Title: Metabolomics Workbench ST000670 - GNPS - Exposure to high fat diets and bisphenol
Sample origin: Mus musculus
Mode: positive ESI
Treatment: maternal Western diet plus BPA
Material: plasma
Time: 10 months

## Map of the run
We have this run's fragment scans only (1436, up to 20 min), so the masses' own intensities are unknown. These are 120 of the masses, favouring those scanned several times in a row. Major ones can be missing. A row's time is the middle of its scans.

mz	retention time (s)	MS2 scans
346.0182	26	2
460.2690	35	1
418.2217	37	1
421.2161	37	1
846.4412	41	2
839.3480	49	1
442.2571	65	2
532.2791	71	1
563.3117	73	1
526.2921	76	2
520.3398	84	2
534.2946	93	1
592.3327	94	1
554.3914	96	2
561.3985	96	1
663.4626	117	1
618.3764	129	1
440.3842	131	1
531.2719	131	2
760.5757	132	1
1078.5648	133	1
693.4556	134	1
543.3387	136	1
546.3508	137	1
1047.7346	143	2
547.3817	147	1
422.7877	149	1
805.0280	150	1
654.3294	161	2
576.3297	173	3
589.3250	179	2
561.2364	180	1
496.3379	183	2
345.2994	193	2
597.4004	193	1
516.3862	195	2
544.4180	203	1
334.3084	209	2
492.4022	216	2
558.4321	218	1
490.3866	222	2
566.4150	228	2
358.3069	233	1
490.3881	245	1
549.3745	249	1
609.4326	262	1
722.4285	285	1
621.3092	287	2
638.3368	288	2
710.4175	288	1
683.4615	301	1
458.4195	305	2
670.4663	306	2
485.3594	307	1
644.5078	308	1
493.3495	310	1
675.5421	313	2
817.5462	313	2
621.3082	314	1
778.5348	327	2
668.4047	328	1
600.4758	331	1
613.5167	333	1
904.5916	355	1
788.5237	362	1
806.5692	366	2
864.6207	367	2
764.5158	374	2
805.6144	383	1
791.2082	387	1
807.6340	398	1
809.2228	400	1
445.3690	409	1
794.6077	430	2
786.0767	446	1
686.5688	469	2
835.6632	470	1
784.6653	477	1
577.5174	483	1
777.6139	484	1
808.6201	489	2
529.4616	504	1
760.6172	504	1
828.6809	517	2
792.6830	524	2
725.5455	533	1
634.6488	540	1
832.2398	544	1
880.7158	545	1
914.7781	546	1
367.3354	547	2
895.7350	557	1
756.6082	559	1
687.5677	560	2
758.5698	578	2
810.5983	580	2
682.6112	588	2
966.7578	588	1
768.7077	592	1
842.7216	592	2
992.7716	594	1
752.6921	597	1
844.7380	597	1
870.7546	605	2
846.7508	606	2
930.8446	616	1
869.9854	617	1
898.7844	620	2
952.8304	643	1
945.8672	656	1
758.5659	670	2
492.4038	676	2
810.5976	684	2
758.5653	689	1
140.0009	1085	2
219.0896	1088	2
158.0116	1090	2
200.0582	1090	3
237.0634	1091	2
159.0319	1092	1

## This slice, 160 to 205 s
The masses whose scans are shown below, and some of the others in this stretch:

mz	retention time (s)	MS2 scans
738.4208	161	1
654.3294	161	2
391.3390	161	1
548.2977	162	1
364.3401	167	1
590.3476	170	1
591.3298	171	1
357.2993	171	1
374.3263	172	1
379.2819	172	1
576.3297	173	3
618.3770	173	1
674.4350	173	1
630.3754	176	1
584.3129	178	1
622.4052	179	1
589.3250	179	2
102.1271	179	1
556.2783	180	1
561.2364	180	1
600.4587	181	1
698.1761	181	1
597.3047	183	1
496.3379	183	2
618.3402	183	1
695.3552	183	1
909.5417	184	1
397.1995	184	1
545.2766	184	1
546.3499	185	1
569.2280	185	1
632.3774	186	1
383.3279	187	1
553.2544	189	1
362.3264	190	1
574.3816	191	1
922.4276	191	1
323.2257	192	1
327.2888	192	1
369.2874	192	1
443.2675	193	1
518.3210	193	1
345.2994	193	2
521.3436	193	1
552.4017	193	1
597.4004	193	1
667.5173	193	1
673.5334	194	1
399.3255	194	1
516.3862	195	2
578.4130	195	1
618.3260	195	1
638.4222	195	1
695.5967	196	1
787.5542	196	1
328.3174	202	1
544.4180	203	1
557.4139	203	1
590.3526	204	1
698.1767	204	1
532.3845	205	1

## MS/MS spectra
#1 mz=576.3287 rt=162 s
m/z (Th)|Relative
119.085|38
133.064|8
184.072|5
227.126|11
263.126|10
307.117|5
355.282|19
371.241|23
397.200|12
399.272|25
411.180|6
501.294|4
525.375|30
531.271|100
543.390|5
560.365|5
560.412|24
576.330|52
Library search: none. Candidate ion formulas, none certain: C28H51NO9P+, score 0.43. Losses from the precursor: C2H7N to 531.271. By mass alone: 119.085 C9H11+.

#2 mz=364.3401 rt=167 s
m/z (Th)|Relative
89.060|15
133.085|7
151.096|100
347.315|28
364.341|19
Likely 2-[2-(2-tetradecoxyethoxy)ethoxy]ethanol, CCCCCCCCCCCCCCOCCOCCOCCO or a close isomer (C20H42O4, [M+NH4]+). Likely class: Organooxygen compounds.
Assigned peaks: 151.096: C6H15O4+; 347.315: C20H43O4+; 364.341: precursor

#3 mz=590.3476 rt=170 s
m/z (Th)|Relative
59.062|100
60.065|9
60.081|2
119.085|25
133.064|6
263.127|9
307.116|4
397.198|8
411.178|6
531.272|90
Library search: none. No formula scored well. Losses from the precursor: C3H9N to 531.272. By mass alone: 119.085 C9H11+.

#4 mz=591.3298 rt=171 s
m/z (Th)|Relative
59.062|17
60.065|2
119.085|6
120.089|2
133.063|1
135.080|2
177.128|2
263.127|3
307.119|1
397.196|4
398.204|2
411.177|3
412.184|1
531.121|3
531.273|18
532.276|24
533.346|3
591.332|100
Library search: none. No formula scored well. By mass alone: 135.080 C9H11O+, 119.085 C9H11+.

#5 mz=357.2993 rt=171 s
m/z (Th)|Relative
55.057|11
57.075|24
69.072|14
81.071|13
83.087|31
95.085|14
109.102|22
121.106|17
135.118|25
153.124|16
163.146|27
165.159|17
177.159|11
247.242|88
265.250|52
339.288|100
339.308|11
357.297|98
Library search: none. No formula scored well. Losses from the precursor: H2O to 339.288. By mass alone: 95.085 C7H11+.

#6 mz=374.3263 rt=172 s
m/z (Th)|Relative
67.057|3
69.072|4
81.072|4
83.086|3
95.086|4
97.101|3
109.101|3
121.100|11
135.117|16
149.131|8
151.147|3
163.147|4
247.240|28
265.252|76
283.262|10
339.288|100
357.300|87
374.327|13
[M+NH4]+ of MG 18:1, C21H40O4.
Assigned peaks: 121.100: C9H13+; 135.117: C10H15+; 149.131: C11H17+; 265.252: C18H33O+; 283.262: C18H35O2+; 339.288: C21H39O3+; 357.300: C21H41O4+; 374.327: precursor

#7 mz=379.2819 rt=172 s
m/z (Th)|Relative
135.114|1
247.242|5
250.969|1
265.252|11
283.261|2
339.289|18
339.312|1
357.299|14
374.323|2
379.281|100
Comes out with scan 6, and the two masses fit one molecule, C21H40O4, as [M+NH4]+ there and [M+Na]+ here. So this ion is probably C21H40NaO4+.
Assigned peaks: 247.242: C18H31+; 265.252: C18H33O+; 339.289: C21H39O3+; 379.281: precursor

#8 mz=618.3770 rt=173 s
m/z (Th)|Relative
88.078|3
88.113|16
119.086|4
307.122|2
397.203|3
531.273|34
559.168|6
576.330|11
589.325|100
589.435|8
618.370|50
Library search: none. No formula scored well. Losses from the precursor: C3H6 to 576.330. By mass alone: 88.113 C5H14N+.

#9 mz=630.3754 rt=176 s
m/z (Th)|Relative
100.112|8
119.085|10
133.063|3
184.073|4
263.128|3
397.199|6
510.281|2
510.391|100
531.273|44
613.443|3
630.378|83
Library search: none. Candidate ion formulas, none certain: C32H57NO9P+, score 0.49. By mass alone: 119.085 C9H11+, 100.112 C6H14N+.

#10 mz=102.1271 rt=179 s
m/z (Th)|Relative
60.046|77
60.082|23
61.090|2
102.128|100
Tentative composition C6H16N+. A better scan would help confirm this.

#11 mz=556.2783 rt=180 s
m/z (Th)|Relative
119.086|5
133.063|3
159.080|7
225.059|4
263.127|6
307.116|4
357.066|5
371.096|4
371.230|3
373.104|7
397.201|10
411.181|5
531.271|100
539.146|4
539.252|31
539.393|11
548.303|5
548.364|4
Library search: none. Candidate ion formulas, none certain: C33H38N3O5+, score 0.27; C31H39N3NaO5+, score 0.18. Losses from the precursor: NH3 to 539.252.

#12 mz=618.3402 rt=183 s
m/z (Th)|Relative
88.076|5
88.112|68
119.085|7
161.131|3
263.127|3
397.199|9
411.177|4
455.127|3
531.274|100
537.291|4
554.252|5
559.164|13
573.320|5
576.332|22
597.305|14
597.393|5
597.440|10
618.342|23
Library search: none. No formula scored well. By mass alone: 119.085 C9H11+, 88.112 C5H14N+, 88.076 C4H10NO+.

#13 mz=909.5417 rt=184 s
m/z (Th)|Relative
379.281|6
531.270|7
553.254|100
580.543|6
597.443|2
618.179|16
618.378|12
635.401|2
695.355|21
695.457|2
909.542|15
Tentatively the lipid PI 38:4 (C47H83O13P, [M+Na]+).
Assigned peaks: 379.281: C21H40NaO4+; 618.378: C35H54O9+•; 695.355: C34H57NaO11P+; 909.542: precursor

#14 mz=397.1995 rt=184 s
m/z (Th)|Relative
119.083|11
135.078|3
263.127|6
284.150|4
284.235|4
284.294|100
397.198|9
Tentative composition C24H29O5+. A better scan would help confirm this. Much of the strong signal is not assigned to this ion.

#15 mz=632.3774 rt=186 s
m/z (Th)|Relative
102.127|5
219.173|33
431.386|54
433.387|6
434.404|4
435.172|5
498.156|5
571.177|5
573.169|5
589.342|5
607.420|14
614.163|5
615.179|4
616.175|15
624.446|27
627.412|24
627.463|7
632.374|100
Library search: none. No formula scored well. By mass alone: 102.127 C6H16N+.

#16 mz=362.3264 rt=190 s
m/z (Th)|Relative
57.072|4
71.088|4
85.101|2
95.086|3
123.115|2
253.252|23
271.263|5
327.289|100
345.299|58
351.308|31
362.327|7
Likely the lipid MG 17:0 (C20H40O4, [M+NH4]+).
Assigned peaks: 253.252: C17H33O+; 271.263: C17H35O2+; 327.289: C20H39O3+; 345.299: C20H41O4+; 362.327: precursor

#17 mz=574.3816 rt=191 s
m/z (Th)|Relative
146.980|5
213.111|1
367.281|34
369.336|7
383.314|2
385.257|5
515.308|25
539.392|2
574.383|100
Likely formula C28H58NO7P ([M+Na]+, ion C28H58NNaO7P+). Likely class: Glycerophospholipids. A better scan would help confirm this.
Assigned peaks: 367.281: C20H40NaO4+; 369.336: C23H45O3+; 383.314: C23H43O4+; 515.308: C25H49NaO7P+; 574.383: precursor
Ranked candidates for C28H58NO7P [M+Na]+: CC(C)CCCCCCCCCCCCCC(C)CC(=O)OCC(O)COP(=O)([O-])OCC[N+](C)(C)C: 14%; CCCCCCCCCCCCCCCCOC(C)(C)C(COP(=O)([O-])OCC[N+](C)(C)C)OC(C)=O: 8%; none of these: 78%

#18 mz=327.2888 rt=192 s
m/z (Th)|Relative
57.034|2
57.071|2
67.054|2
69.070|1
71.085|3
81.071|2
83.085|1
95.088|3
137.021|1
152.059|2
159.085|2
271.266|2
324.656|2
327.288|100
Ion formula C20H39O3+; adduct and structure open.

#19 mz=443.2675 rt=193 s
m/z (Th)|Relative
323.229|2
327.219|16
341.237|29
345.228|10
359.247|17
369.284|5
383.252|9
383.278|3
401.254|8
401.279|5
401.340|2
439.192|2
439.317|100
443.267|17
Tentative composition C25H41NaO3P+. Possibly formed in the source. Much of the strong signal is not assigned to this ion.

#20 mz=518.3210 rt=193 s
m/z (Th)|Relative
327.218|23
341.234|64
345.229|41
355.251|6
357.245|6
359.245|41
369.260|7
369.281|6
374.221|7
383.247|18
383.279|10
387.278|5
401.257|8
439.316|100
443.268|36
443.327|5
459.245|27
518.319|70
Tentatively the lipid LPC 16:0 (C24H50NO7P, [M+Na]+). A better scan would help confirm this.
Assigned peaks: 439.316: C22H48O6P+; 443.327: C23H49NaO4P+; 459.245: C21H41NaO7P+; 518.319: precursor

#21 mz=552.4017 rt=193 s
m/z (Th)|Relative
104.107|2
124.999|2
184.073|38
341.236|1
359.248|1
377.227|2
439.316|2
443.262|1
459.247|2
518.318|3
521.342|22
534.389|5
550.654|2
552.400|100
Appears at about the same time as scan 17, and the two masses fit one molecule, C28H58NO7P, as [M+Na]+ there and [M+H]+ here. Lipid: LPC 20:0 (C28H58NO7P, [M+H]+). The spectrum gives chain length, not branching or attachment site.
Assigned peaks: 104.107: C5H14NO+; 124.999: C2H6O4P+; 184.073: C5H15NO4P+; 439.316: C22H48O6P+; 534.389: C28H57NO6P+; 552.400: precursor

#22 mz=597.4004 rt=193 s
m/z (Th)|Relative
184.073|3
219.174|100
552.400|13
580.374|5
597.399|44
[M+NH4]+ of C34H49N3O5; best candidate, uncertain: Cn1c(=O)n(Cc2cc(C(C)(C)C)c(O)c(C(C)(C)C)c2)c(=O)n(Cc2cc(C(C)(C)C)c(O)c(C(C)(C)C)c2)c1=O. This ion alone may not settle the call.
Assigned peaks: 219.174: C15H23O+; 552.400: C33H52N4O3+•; 580.374: C34H50N3O5+; 597.399: precursor

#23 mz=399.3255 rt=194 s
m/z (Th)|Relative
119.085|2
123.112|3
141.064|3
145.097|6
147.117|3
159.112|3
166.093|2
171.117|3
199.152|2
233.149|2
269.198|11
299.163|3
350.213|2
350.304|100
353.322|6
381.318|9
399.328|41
Tentative composition C27H43O2+. Much of the strong signal is not assigned to this ion.

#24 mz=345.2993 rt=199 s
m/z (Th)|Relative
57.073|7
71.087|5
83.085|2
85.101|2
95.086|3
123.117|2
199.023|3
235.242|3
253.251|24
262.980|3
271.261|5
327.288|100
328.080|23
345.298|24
Elutes with scan 16, and together they fit one molecule, C20H40O4, as [M+NH4]+ there and [M+H]+ here. Tentatively the lipid MG 17:0 (C20H40O4, [M+H]+).
Assigned peaks: 253.251: C17H33O+; 271.261: C17H35O2+; 327.288: C20H39O3+; 345.298: precursor

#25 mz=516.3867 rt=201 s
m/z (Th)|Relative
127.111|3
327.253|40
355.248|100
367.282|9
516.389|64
Tentative composition C28H54NO7+.
Assigned peaks: 327.253: C19H35O4+; 355.248: C20H35O5+; 367.282: C22H39O4+; 516.389: precursor

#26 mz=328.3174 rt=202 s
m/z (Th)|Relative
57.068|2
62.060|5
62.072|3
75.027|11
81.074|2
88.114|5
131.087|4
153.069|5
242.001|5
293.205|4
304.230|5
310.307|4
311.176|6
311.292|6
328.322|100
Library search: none. No formula scored well. Losses from the precursor: H2O to 310.307. By mass alone: 62.060 C2H8NO+.

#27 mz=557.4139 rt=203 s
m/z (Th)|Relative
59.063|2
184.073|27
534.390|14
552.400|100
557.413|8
Tentative composition C30H57N2O7+. This ion alone may not settle the call. Much of the strong signal is not assigned to this ion.

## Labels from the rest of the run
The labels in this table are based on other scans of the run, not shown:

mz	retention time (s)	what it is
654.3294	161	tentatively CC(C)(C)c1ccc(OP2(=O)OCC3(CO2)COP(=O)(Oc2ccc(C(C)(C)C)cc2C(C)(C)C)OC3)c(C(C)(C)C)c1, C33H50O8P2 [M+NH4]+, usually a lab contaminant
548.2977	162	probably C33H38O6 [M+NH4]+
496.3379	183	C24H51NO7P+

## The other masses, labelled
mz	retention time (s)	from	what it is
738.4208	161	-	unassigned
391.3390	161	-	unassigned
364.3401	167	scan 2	likely 2-[2-(2-tetradecoxyethoxy)ethoxy]ethanol or an isomer, C20H42O4 [M+NH4]+, usually a lab contaminant
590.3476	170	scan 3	unassigned
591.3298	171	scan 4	unassigned
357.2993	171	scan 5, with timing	probably [M+H]+ of the molecule that gives 374.3263 (MG 18:1)
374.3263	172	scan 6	MG 18:1, C21H40O4 [M+NH4]+
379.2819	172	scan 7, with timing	probably [M+Na]+ of the molecule that gives 374.3263 (MG 18:1)
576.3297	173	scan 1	unassigned
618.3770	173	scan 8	unassigned
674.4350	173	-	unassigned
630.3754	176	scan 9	unassigned
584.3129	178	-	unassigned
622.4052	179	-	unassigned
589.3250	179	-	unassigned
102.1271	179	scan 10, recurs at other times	tentatively C6H16N+ (perhaps background, or a peak's tail)
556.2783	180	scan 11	unassigned
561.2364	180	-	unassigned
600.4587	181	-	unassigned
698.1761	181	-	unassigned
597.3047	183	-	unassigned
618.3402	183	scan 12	unassigned
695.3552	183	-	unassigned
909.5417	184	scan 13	tentatively PI 38:4, C47H83O13P [M+Na]+
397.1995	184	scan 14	tentatively C24H29O5+ (the spectrum may be mixed)
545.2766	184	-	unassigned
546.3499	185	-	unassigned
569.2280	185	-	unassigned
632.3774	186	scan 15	unassigned
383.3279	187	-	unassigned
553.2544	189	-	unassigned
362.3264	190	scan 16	likely MG 17:0, C20H40O4 [M+NH4]+
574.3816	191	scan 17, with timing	probably [M+Na]+ of the molecule that gives 552.4017 (LPC 20:0)
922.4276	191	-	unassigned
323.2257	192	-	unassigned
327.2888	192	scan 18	probably C20H39O3+
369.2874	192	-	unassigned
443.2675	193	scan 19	tentatively C25H41NaO3P+ (the spectrum may be mixed)
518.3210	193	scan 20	tentatively LPC 16:0, C24H50NO7P [M+Na]+
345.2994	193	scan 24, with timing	probably [M+H]+ of the molecule that gives 362.3264 (likely MG 17:0)
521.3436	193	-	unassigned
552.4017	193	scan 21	LPC 20:0, C28H58NO7P [M+H]+
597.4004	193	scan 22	tentatively Cn1c(=O)n(Cc2cc(C(C)(C)C)c(O)c(C(C)(C)C)c2)c(=O)n(Cc2cc(C(C)(C)C)c(O)c(C(C)(C)C)c2)c1=O, C34H49N3O5 [M+NH4]+, usually a lab contaminant
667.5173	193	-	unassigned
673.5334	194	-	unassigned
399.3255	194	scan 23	tentatively C27H43O2+ (the spectrum may be mixed)
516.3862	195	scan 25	tentatively C28H54NO7+
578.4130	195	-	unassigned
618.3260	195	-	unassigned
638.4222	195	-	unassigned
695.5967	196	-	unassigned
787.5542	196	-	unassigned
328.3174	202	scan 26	unassigned
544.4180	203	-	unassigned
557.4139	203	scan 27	tentatively C30H57N2O7+ (the spectrum may be mixed)
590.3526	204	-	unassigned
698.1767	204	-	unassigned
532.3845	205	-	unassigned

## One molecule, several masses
- At 172 s, 3 masses probably come from one molecule, MG 18:1 (C21H40O4): 374.3263 [M+NH4]+, 357.2993 [M+H]+ and 379.2819 [M+Na]+.
- At 190 s, 2 masses probably come from one molecule, likely MG 17:0 (C20H40O4): 362.3264 [M+NH4]+ and 345.2994 [M+H]+.
- At 193 s, 2 masses probably come from one molecule, LPC 20:0 (C28H58NO7P): 552.4017 [M+H]+ and 574.3816 [M+Na]+.